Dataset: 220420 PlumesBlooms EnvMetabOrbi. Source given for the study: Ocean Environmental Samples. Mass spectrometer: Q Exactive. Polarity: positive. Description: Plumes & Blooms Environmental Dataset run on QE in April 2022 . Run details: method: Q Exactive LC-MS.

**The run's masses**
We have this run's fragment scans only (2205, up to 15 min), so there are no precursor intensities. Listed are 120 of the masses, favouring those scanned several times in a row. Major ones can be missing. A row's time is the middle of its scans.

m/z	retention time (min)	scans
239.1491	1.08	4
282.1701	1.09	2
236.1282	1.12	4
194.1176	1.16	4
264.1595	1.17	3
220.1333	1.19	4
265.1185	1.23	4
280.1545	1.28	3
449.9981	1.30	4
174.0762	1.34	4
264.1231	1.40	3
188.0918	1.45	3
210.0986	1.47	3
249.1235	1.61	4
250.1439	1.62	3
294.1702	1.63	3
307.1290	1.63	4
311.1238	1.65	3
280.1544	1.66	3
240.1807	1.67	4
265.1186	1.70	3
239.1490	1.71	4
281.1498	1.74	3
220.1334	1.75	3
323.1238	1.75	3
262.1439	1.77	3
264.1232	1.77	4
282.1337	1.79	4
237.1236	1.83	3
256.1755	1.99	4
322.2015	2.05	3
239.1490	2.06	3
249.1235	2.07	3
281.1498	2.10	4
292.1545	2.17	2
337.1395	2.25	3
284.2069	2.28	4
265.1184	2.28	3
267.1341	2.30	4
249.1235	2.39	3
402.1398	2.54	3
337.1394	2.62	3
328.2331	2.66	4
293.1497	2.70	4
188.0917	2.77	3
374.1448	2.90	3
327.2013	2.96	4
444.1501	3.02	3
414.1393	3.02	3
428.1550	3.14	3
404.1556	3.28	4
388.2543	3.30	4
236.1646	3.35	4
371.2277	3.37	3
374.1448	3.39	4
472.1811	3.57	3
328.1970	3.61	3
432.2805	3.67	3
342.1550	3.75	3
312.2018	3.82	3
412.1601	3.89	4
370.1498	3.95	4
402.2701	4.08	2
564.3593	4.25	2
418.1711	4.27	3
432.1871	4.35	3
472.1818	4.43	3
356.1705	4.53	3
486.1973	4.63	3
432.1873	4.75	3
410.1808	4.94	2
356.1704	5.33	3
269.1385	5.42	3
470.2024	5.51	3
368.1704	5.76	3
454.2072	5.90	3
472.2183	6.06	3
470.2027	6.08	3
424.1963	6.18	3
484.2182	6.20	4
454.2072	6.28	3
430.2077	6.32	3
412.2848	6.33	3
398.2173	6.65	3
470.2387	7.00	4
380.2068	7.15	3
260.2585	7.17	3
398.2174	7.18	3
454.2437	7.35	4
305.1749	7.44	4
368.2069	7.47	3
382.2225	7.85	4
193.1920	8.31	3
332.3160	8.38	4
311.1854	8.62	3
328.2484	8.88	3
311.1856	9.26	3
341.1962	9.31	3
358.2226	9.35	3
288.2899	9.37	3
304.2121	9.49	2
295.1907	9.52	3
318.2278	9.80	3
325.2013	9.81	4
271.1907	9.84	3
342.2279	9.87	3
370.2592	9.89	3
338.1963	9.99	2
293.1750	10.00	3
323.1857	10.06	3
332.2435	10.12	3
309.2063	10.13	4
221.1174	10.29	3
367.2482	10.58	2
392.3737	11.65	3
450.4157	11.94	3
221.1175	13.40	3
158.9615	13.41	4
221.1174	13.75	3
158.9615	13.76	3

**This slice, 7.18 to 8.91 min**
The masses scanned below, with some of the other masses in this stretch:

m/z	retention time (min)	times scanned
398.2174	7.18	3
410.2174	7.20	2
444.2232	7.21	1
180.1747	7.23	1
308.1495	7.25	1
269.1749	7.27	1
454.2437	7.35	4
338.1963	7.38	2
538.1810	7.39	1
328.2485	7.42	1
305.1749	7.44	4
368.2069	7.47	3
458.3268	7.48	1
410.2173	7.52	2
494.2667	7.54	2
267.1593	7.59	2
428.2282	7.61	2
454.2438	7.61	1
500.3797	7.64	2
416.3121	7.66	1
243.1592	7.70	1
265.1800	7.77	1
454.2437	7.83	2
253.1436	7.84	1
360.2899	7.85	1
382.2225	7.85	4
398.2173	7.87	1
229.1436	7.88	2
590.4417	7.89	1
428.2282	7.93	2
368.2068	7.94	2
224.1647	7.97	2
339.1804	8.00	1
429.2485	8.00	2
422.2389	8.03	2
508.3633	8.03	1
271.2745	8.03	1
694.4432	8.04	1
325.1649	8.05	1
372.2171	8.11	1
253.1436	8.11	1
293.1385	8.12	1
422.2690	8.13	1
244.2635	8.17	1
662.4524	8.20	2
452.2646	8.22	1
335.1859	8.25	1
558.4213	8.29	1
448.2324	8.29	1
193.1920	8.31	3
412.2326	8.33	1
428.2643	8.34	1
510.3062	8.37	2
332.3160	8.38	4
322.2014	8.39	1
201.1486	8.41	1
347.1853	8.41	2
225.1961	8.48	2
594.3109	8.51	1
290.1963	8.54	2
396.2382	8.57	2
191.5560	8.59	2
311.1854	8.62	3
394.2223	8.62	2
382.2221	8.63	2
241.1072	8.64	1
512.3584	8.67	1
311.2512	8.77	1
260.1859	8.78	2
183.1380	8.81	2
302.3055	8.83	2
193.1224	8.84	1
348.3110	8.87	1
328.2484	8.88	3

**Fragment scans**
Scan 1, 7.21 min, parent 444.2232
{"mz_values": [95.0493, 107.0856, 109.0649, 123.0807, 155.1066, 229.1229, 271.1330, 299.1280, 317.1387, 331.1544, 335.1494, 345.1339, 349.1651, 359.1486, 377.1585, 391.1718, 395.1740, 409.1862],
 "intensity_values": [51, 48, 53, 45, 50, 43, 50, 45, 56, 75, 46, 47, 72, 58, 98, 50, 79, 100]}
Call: Ion C21H34NO9+, likely [M+NH4]+ of C21H30O9; structure open.
Annotated peaks: 95.0493 = C6H7O+; 107.0856 = C8H11+; 109.0649 = C7H9O+; 123.0807 = C8H11O+; 155.1066 = C9H15O2+; 229.1229 = C15H17O2+; 299.1280 = C18H19O4+; 317.1387 = C18H21O5+; 331.1544 = C19H23O5+; 335.1494 = C18H23O6+; 345.1339 = C19H21O6+; 349.1651 = C19H25O6+; 359.1486 = C20H23O6+; 409.1862 = C21H29O8+ loss of H2O + NH3

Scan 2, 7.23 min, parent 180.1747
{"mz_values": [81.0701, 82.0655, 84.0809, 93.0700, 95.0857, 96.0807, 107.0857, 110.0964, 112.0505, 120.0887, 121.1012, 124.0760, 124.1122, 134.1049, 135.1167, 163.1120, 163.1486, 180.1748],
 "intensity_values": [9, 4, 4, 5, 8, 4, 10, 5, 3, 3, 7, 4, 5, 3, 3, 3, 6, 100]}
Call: Composition C12H22N+; not identified further.
Annotated peaks: 81.0701 = C6H9+ loss of C6H13N; 82.0655 = C5H8N+ loss of C7H14; 84.0809 = C5H10N+ loss of C7H12; 93.0700 = C7H9+ loss of C5H13N; 95.0857 = C7H11+ loss of C5H11N; 96.0807 = C6H10N+ loss of C6H12; 107.0857 = C8H11+ loss of C4H11N; 110.0964 = C7H12N+ loss of C5H10; 121.1012 = C9H13+ loss of C3H9N; 124.1122 = C8H14N+ loss of C4H8; 135.1167 = C10H15+ loss of C2H7N; 163.1486 = C12H19+ loss of NH3; 180.1748 = precursor

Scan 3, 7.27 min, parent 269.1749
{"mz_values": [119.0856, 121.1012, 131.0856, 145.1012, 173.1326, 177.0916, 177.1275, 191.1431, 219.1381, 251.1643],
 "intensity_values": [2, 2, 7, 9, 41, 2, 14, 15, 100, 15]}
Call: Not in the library, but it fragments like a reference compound (CC(C(=O)O)=C1CCC2(C)CCC(=O)C(C)C2C1=O) offset by +4.0313 = +H4. (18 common, 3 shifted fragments) Ion C15H25O4+, neutral C15H24O4. Treat the relationship as a lead only.
Annotated peaks: 119.0856 = C9H11+; 121.1012 = C9H13+; 131.0856 = C10H11+; 145.1012 = C11H13+; 173.1326 = C13H17+; 177.1275 = C12H17O+ loss of C3H8O3; 191.1431 = C13H19O+ loss of C2H6O3; 219.1381 = C14H19O2+; 251.1643 = C15H23O3+ loss of H2O

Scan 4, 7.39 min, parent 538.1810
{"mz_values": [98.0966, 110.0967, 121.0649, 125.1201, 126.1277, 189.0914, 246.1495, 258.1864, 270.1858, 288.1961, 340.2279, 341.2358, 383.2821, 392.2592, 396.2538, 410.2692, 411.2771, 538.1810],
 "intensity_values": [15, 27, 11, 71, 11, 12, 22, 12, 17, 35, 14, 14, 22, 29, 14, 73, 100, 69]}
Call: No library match. Formula: undetermined. By mass alone: 126.1277 C8H16N+, 121.0649 C8H9O+, 110.0967 C7H12N+, 98.0966 C6H12N+.

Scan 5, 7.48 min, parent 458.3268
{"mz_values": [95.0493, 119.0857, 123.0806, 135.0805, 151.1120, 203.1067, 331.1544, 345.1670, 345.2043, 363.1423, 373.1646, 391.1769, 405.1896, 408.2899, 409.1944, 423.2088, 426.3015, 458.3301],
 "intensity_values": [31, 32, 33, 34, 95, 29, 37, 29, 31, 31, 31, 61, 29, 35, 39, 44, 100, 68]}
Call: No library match. Formula: undetermined. Mass differences fit CH4O to 426.3015. By mass alone: 151.1120 C10H15O+, 135.0805 C9H11O+, 123.0806 C8H11O+, 119.0857 C9H11+, 95.0493 C6H7O+.

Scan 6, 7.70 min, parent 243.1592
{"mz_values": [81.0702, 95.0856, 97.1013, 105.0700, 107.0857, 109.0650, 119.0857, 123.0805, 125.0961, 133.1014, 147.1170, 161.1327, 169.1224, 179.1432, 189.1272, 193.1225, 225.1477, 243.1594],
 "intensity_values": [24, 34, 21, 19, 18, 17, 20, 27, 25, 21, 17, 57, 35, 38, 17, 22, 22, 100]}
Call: Composition C13H23O4+; not identified further.
Annotated peaks: 81.0702 = C6H9+; 95.0856 = C7H11+; 97.1013 = C7H13+; 105.0700 = C8H9+; 107.0857 = C8H11+; 109.0650 = C7H9O+; 119.0857 = C9H11+; 123.0805 = C8H11O+; 125.0961 = C8H13O+; 133.1014 = C10H13+; 147.1170 = C11H15+; 161.1327 = C12H17+; 169.1224 = C10H17O2+ loss of C3H6O2; 179.1432 = C12H19O+ loss of CH2O2 + H2O; 189.1272 = C13H17O+ loss of 3 H2O; 193.1225 = C12H17O2+; 243.1594 = precursor

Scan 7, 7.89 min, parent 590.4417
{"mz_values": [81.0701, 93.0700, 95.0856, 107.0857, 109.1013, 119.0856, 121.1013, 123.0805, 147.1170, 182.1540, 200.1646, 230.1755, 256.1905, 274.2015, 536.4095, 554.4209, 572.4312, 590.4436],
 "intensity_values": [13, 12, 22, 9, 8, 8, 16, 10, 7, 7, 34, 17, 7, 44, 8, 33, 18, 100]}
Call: Composition C35H60NO6+; not identified further.
Annotated peaks: 81.0701 = C6H9+; 93.0700 = C7H9+; 95.0856 = C7H11+; 107.0857 = C8H11+; 109.1013 = C8H13+; 119.0856 = C9H11+; 121.1013 = C9H13+; 123.0805 = C8H11O+; 147.1170 = C11H15+; 182.1540 = C11H20NO+; 200.1646 = C11H22NO2+; 230.1755 = C12H24NO3+; 256.1905 = C14H26NO3+; 274.2015 = C14H28NO4+; 536.4095 = C35H54NO3+ loss of 3 H2O; 554.4209 = C35H56NO4+ loss of 2 H2O; 572.4312 = C35H58NO5+ loss of H2O; 590.4436 = precursor

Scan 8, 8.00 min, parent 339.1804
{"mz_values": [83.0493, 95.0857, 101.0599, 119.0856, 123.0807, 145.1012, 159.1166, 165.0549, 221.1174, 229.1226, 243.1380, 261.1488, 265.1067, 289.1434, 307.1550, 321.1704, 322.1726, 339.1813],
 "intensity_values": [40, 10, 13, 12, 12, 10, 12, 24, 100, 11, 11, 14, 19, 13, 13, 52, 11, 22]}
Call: Ion C18H27O6+, likely [M+H]+ of C18H26O6; structure open.
Annotated peaks: 83.0493 = C5H7O+; 95.0857 = C7H11+; 101.0599 = C5H9O2+; 119.0856 = C9H11+; 123.0807 = C8H11O+; 145.1012 = C11H13+; 159.1166 = C12H15+; 165.0549 = C9H9O3+; 221.1174 = C13H17O3+; 229.1226 = C15H17O2+; 243.1380 = C16H19O2+; 261.1488 = C16H21O3+ loss of C2H6O3; 265.1067 = C14H17O5+ loss of C4H10O; 289.1434 = C17H21O4+; 307.1550 = C17H23O5+ loss of CH4O; 321.1704 = C18H25O5+ loss of H2O; 339.1813 = precursor

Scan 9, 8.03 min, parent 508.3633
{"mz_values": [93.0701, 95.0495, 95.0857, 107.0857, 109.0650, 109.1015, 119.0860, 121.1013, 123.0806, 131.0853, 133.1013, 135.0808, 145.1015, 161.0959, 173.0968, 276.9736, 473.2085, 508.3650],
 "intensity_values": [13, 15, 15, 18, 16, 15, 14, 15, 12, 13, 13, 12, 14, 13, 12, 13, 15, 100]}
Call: Composition C29H50NO6+; not identified further.
Annotated peaks: 93.0701 = C7H9+; 95.0495 = C6H7O+; 95.0857 = C7H11+; 107.0857 = C8H11+; 109.0650 = C7H9O+; 109.1015 = C8H13+; 119.0860 = C9H11+; 121.1013 = C9H13+; 123.0806 = C8H11O+; 131.0853 = C10H11+; 133.1013 = C10H13+; 135.0808 = C9H11O+; 145.1015 = C11H13+; 161.0959 = C11H13O+; 173.0968 = C12H13O+; 508.3650 = precursor

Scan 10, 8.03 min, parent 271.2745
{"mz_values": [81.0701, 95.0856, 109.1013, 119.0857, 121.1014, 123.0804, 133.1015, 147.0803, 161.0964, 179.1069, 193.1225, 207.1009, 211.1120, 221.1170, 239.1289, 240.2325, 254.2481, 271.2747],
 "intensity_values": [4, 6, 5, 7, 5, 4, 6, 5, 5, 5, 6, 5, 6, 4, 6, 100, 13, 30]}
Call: Best formula C16H34N2O as [M+H]+; not identified further.
Annotated peaks: 81.0701 = C6H9+; 95.0856 = C7H11+; 109.1013 = C8H13+; 119.0857 = C9H11+; 121.1014 = C9H13+; 123.0804 = C8H11O+; 133.1015 = C10H13+; 240.2325 = C15H30NO+ loss of CH5N; 254.2481 = C16H32NO+ loss of NH3; 271.2747 = precursor

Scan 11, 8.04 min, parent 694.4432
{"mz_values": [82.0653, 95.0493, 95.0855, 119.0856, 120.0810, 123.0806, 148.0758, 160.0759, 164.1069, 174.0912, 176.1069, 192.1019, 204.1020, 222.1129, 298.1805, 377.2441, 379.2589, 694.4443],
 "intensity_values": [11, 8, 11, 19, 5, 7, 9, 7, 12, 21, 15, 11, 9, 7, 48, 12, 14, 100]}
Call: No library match. Candidate ion formulas, none certain: C40H60N3O7+ 0.57. If right, neutral C40H59N3O7, [M+H]+. If C40H60N3O7+: assigned ions: 379.2589 C21H35N2O4+, 377.2441 C21H33N2O4+, 298.1805 C19H24NO2+, 222.1129 C12H16NO3+, 204.1020 C12H14NO2+, 192.1019 C11H14NO2+, 176.1069 C11H14NO+, 174.0912 C11H12NO+, 164.1069 C10H14NO+, 160.0759 C10H10NO+, 148.0758 C9H10NO+, 123.0806 C8H11O+, 120.0810 C8H10N+, 119.0856 C9H11+, 95.0855 C7H11+, 95.0493 C6H7O+, 82.0653 C5H8N+.

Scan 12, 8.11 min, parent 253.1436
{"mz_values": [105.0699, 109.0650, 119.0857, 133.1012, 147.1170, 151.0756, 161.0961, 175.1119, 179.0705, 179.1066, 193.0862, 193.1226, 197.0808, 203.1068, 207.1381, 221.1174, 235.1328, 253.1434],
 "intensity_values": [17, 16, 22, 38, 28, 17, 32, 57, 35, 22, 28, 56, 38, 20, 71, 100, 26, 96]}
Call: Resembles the [M+H]+ spectrum of Methyl jasmonate (CCC=CCC1C(=O)CCC1CC(=O)OC, m/z 225.1485); the precursor differs by +CO. (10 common, 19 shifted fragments) Likely C14H20O4, observed as [M+H]+. The link is tentative.
Annotated peaks: 105.0699 = C8H9+; 109.0650 = C7H9O+; 119.0857 = C9H11+; 133.1012 = C10H13+; 147.1170 = C11H15+; 151.0756 = C9H11O2+; 161.0961 = C11H13O+ loss of C3H8O3; 175.1119 = C12H15O+ loss of C2H6O3; 179.0705 = C10H11O3+ loss of C4H10O; 179.1066 = C11H15O2+ loss of C3H6O2; 193.0862 = C11H13O3+ loss of C3H8O; 193.1226 = C12H17O2+ loss of C2H4O2; 197.0808 = C10H13O4+ loss of C4H8; 203.1068 = C13H15O2+; 207.1381 = C13H19O2+ loss of CH2O2; 221.1174 = C13H17O3+ loss of CH4O; 235.1328 = C14H19O3+ loss of H2O; 253.1434 = precursor

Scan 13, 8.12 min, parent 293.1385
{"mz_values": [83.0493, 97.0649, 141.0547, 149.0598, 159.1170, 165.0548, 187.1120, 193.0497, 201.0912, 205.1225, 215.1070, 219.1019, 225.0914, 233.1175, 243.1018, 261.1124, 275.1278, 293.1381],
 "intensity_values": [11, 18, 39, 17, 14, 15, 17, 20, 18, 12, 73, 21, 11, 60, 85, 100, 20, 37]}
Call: Composition C16H21O5+; not identified further.
Annotated peaks: 83.0493 = C5H7O+; 97.0649 = C6H9O+; 141.0547 = C7H9O3+; 149.0598 = C9H9O2+; 159.1170 = C12H15+; 165.0548 = C9H9O3+; 187.1120 = C13H15O+; 193.0497 = C10H9O4+; 201.0912 = C13H13O2+ loss of C3H8O3; 205.1225 = C13H17O2+ loss of C3H4O3; 215.1070 = C14H15O2+ loss of C2H6O3; 219.1019 = C13H15O3+ loss of C3H6O2; 225.0914 = C15H13O2+; 233.1175 = C14H17O3+ loss of C2H4O2; 243.1018 = C15H15O3+; 261.1124 = C15H17O4+ loss of CH4O; 275.1278 = C16H19O4+ loss of H2O; 293.1381 = precursor

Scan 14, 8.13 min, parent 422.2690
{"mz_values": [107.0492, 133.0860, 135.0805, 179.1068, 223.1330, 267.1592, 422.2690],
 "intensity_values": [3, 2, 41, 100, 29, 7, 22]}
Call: Ion formula probably C27H36NO3+.
Annotated peaks: 135.0805 = C9H11O+; 179.1068 = C11H15O2+; 223.1330 = C13H19O3+; 422.2690 = precursor

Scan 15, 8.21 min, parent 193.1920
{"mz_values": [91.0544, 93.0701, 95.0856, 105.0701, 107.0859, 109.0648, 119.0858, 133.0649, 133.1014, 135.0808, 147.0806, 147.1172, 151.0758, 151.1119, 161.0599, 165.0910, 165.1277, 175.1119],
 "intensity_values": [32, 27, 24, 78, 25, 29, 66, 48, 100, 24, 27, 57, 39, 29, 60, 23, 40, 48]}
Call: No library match. Formula: undetermined.

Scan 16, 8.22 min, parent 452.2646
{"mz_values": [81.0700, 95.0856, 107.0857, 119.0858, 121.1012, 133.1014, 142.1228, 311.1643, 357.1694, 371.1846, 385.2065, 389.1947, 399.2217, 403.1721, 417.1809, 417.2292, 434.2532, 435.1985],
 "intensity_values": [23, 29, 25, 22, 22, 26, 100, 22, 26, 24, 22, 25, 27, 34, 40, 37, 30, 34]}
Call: Composition C24H38NO7+; not identified further.
Annotated peaks: 81.0700 = C6H9+; 95.0856 = C7H11+; 107.0857 = C8H11+; 119.0858 = C9H11+; 121.1012 = C9H13+; 133.1014 = C10H13+; 357.1694 = C21H25O5+; 434.2532 = C24H36NO6+ loss of H2O

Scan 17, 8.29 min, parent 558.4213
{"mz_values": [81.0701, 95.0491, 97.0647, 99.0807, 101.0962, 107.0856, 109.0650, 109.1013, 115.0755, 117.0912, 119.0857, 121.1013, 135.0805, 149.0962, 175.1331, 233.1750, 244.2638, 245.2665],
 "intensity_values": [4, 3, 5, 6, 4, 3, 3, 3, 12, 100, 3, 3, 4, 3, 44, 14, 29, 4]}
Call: Composition C27H60NO10+; not identified further. Class: Organooxygen compounds.
Annotated peaks: 97.0647 = C6H9O+; 99.0807 = C6H11O+; 115.0755 = C6H11O2+; 117.0912 = C6H13O2+; 175.1331 = C9H19O3+; 233.1750 = C12H25O4+; 244.2638 = C15H34NO+

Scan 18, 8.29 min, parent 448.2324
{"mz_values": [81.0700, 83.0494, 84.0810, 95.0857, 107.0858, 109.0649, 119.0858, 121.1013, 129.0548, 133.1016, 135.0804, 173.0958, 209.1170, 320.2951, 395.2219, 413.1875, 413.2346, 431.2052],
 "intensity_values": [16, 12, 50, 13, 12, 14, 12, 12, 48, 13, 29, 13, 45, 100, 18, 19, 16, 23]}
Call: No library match. Formula: undetermined. Mass differences fit NH3 to 431.2052. By mass alone: 173.0958 C12H13O+, 135.0804 C9H11O+, 133.1016 C10H13+, 129.0548 C6H9O3+, 121.1013 C9H13+, 119.0858 C9H11+, 109.0649 C7H9O+, 107.0858 C8H11+, 95.0857 C7H11+, 84.0810 C5H10N+, 83.0494 C5H7O+, 81.0700 C6H9+.

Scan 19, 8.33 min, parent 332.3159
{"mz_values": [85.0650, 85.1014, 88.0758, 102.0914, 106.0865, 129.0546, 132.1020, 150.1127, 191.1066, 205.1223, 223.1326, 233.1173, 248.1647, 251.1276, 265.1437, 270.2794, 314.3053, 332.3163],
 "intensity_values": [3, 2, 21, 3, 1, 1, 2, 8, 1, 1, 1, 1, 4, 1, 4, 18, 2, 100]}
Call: Composition C19H42NO3+; not identified further. Class: Organonitrogen compounds.
Annotated peaks: 85.0650 = C5H9O+; 85.1014 = C6H13+; 88.0758 = C4H10NO+; 102.0914 = C5H12NO+; 132.1020 = C6H14NO2+; 150.1127 = C6H16NO3+; 270.2794 = C17H36NO+ loss of C2H6O2; 314.3053 = C19H40NO2+ loss of H2O; 332.3163 = precursor

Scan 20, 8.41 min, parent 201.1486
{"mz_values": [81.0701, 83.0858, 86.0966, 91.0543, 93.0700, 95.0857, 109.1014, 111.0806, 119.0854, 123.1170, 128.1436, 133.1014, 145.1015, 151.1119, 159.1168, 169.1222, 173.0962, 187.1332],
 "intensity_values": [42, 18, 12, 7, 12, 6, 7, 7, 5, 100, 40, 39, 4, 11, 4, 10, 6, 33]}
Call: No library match. Formula: undetermined. Mass differences fit CH4O to 169.1222. By mass alone: 169.1222 C10H17O2+, 128.1436 C8H18N+, 123.1170 C9H15+, 111.0806 C7H11O+, 109.1014 C8H13+, 95.0857 C7H11+, 83.0858 C6H11+, 81.0701 C6H9+.

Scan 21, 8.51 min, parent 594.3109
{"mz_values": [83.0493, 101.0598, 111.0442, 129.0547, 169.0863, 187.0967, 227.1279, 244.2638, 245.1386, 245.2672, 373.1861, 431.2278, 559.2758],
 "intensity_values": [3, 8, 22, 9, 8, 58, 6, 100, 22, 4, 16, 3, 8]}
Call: Composition C27H48NO13+; not identified further.
Annotated peaks: 101.0598 = C5H9O2+; 111.0442 = C6H7O2+; 129.0547 = C6H9O3+; 169.0863 = C9H13O3+; 187.0967 = C9H15O4+; 227.1279 = C12H19O4+; 244.2638 = C15H34NO+; 245.1386 = C12H21O5+; 373.1861 = C18H29O8+; 559.2758 = C27H43O12+ loss of H2O + NH3

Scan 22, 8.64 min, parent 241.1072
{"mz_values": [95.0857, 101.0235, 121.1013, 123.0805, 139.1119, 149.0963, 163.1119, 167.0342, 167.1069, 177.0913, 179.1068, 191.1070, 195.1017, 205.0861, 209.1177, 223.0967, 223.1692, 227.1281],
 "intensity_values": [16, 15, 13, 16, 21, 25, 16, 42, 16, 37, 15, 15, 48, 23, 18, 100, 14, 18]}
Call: Ion C12H17O5+, likely [M+H]+ of C12H16O5; structure open.
Annotated peaks: 95.0857 = C7H11+; 101.0235 = C4H5O3+; 121.1013 = C9H13+; 123.0805 = C8H11O+; 139.1119 = C9H15O+; 149.0963 = C10H13O+ loss of C2H4O4; 163.1119 = C11H15O+ loss of CH2O4; 167.0342 = C8H7O4+ loss of C4H10O; 167.1069 = C10H15O2+ loss of C2H2O3; 177.0913 = C11H13O2+ loss of CH2O2 + H2O; 179.1068 = C11H15O2+ loss of CH2O3; 195.1017 = C11H15O3+ loss of CH2O2; 205.0861 = C12H13O3+ loss of 2 H2O; 223.0967 = C12H15O4+ loss of H2O

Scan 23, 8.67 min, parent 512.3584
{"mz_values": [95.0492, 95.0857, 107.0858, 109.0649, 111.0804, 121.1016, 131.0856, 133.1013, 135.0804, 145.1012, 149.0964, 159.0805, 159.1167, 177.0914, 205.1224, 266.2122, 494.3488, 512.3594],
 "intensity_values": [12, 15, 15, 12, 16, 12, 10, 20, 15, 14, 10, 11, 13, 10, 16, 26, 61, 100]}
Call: Ion formula probably C28H50NO7+.
Annotated peaks: 95.0492 = C6H7O+; 95.0857 = C7H11+; 107.0858 = C8H11+; 109.0649 = C7H9O+; 111.0804 = C7H11O+; 121.1016 = C9H13+; 131.0856 = C10H11+; 133.1013 = C10H13+; 135.0804 = C9H11O+; 145.1012 = C11H13+; 149.0964 = C10H13O+; 159.0805 = C11H11O+; 159.1167 = C12H15+; 177.0914 = C11H13O2+; 205.1224 = C13H17O2+; 266.2122 = C16H28NO2+; 494.3488 = C28H48NO6+ loss of H2O; 512.3594 = precursor

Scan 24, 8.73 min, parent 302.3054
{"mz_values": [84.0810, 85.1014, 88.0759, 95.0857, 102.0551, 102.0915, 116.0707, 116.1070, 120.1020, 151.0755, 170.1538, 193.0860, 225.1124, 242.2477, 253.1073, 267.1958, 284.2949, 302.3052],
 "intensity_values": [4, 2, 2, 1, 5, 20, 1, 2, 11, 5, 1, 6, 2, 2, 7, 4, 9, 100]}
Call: Composition C18H40NO2+; not identified further.
Annotated peaks: 85.1014 = C6H13+; 95.0857 = C7H11+; 242.2477 = C15H32NO+ loss of C3H8O; 284.2949 = C18H38NO+ loss of H2O; 302.3052 = precursor

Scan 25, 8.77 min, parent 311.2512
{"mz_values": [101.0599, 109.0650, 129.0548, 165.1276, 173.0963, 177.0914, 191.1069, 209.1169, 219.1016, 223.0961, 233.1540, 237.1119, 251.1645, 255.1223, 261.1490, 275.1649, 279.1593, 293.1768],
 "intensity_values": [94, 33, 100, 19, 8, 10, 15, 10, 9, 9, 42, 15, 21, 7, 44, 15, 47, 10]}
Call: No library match. Formula: undetermined. By mass alone: 109.0650 C7H9O+, 101.0599 C5H9O2+.

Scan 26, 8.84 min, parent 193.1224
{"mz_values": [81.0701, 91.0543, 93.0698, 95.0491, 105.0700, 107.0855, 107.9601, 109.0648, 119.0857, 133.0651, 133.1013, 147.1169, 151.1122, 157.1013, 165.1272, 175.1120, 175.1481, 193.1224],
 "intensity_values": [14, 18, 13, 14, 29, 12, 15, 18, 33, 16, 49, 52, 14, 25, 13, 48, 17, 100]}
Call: [M+H-H2O]+ of C12H18O3; probably Jasmonic acid, CCC=CCC1C(=O)CCC1CC(=O)O or a near isomer.
Chance of each structure for C12H18O3 [M+H-H2O]+: Jasmonic acid, CCC=CCC1C(=O)CCC1CC(=O)O: 0.11; not listed: 0.89
Annotated peaks: 81.0701 = C6H9+; 91.0543 = C7H7+; 93.0698 = C7H9+; 95.0491 = C6H7O+ loss of C6H10O; 105.0700 = C8H9+ loss of C4H8O2; 107.0855 = C8H11+ loss of C4H6O2; 109.0648 = C7H9O+ loss of C5H8O; 119.0857 = C9H11+ loss of C3H6O2; 133.0651 = C9H9O+ loss of C3H8O; 133.1013 = C10H13+ loss of C2H4O2; 147.1169 = C11H15+ loss of CH2O2; 151.1122 = C10H15O+ loss of C2H2O; 157.1013 = C12H13+ loss of 2 H2O; 165.1272 = C11H17O+ loss of CO; 175.1120 = C12H15O+ loss of H2O; 193.1224 = precursor

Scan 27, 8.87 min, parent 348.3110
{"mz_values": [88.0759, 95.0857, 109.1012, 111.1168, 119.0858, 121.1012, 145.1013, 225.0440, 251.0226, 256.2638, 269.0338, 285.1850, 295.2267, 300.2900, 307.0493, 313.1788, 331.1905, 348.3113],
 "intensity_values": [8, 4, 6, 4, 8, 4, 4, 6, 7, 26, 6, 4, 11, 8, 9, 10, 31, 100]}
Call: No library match. Formula: undetermined. By mass alone: 145.1013 C11H13+, 121.1012 C9H13+, 119.0858 C9H11+, 111.1168 C8H15+, 109.1012 C8H13+, 95.0857 C7H11+, 88.0759 C4H10NO+.

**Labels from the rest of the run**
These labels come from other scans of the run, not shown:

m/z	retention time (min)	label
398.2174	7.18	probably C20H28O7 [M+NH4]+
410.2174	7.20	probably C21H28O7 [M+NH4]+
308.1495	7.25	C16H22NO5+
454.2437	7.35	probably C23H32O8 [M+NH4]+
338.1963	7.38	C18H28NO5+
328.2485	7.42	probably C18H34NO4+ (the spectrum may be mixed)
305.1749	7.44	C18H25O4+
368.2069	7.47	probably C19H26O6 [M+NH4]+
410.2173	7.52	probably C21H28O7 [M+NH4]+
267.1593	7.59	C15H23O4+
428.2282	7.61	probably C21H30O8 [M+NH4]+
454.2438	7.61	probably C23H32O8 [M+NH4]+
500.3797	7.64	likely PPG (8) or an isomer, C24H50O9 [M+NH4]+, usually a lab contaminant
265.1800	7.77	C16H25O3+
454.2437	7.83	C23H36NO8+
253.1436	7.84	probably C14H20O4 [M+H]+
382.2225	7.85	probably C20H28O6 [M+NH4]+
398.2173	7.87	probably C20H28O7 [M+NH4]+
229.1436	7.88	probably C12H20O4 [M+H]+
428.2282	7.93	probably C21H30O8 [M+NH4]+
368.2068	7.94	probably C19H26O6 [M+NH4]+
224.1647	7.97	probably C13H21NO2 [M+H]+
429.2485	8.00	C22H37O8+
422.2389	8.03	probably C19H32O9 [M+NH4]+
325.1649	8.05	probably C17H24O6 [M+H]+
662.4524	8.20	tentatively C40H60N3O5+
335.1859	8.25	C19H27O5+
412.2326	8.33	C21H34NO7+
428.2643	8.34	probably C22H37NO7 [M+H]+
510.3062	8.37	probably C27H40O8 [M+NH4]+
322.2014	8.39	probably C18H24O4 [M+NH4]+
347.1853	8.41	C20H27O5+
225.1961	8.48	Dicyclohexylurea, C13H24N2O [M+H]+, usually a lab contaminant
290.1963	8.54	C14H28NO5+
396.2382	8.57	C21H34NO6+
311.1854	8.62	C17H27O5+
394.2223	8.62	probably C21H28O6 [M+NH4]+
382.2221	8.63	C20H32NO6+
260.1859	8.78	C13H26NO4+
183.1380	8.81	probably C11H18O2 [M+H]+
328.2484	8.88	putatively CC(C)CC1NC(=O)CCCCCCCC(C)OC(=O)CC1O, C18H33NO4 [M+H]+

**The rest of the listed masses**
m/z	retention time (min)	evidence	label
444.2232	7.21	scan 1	probably C21H30O9 [M+NH4]+
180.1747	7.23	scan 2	C12H22N+
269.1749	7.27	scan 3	C15H25O4+
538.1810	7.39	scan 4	unassigned
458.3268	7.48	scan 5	unassigned
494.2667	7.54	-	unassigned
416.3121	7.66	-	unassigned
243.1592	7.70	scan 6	C13H23O4+
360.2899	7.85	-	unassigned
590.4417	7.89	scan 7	C35H60NO6+
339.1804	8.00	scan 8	probably C18H26O6 [M+H]+
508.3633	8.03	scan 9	C29H50NO6+
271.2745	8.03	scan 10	probably C16H34N2O [M+H]+
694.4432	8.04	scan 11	unassigned
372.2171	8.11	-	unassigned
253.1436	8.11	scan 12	probably C14H20O4 [M+H]+
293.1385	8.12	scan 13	C16H21O5+
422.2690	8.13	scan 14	tentatively C27H36NO3+
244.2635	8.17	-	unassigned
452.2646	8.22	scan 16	C24H38NO7+
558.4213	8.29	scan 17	C27H60NO10+
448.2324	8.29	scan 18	unassigned
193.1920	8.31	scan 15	unassigned
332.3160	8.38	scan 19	C19H42NO3+
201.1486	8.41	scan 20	unassigned
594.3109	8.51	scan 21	C27H48NO13+
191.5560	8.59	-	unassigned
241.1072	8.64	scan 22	probably C12H16O5 [M+H]+
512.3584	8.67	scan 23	tentatively C28H50NO7+
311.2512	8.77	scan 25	unassigned
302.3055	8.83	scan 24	C18H40NO2+
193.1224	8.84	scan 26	likely Jasmonic acid or an isomer, C12H18O3 [M+H-H2O]+
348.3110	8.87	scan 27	unassigned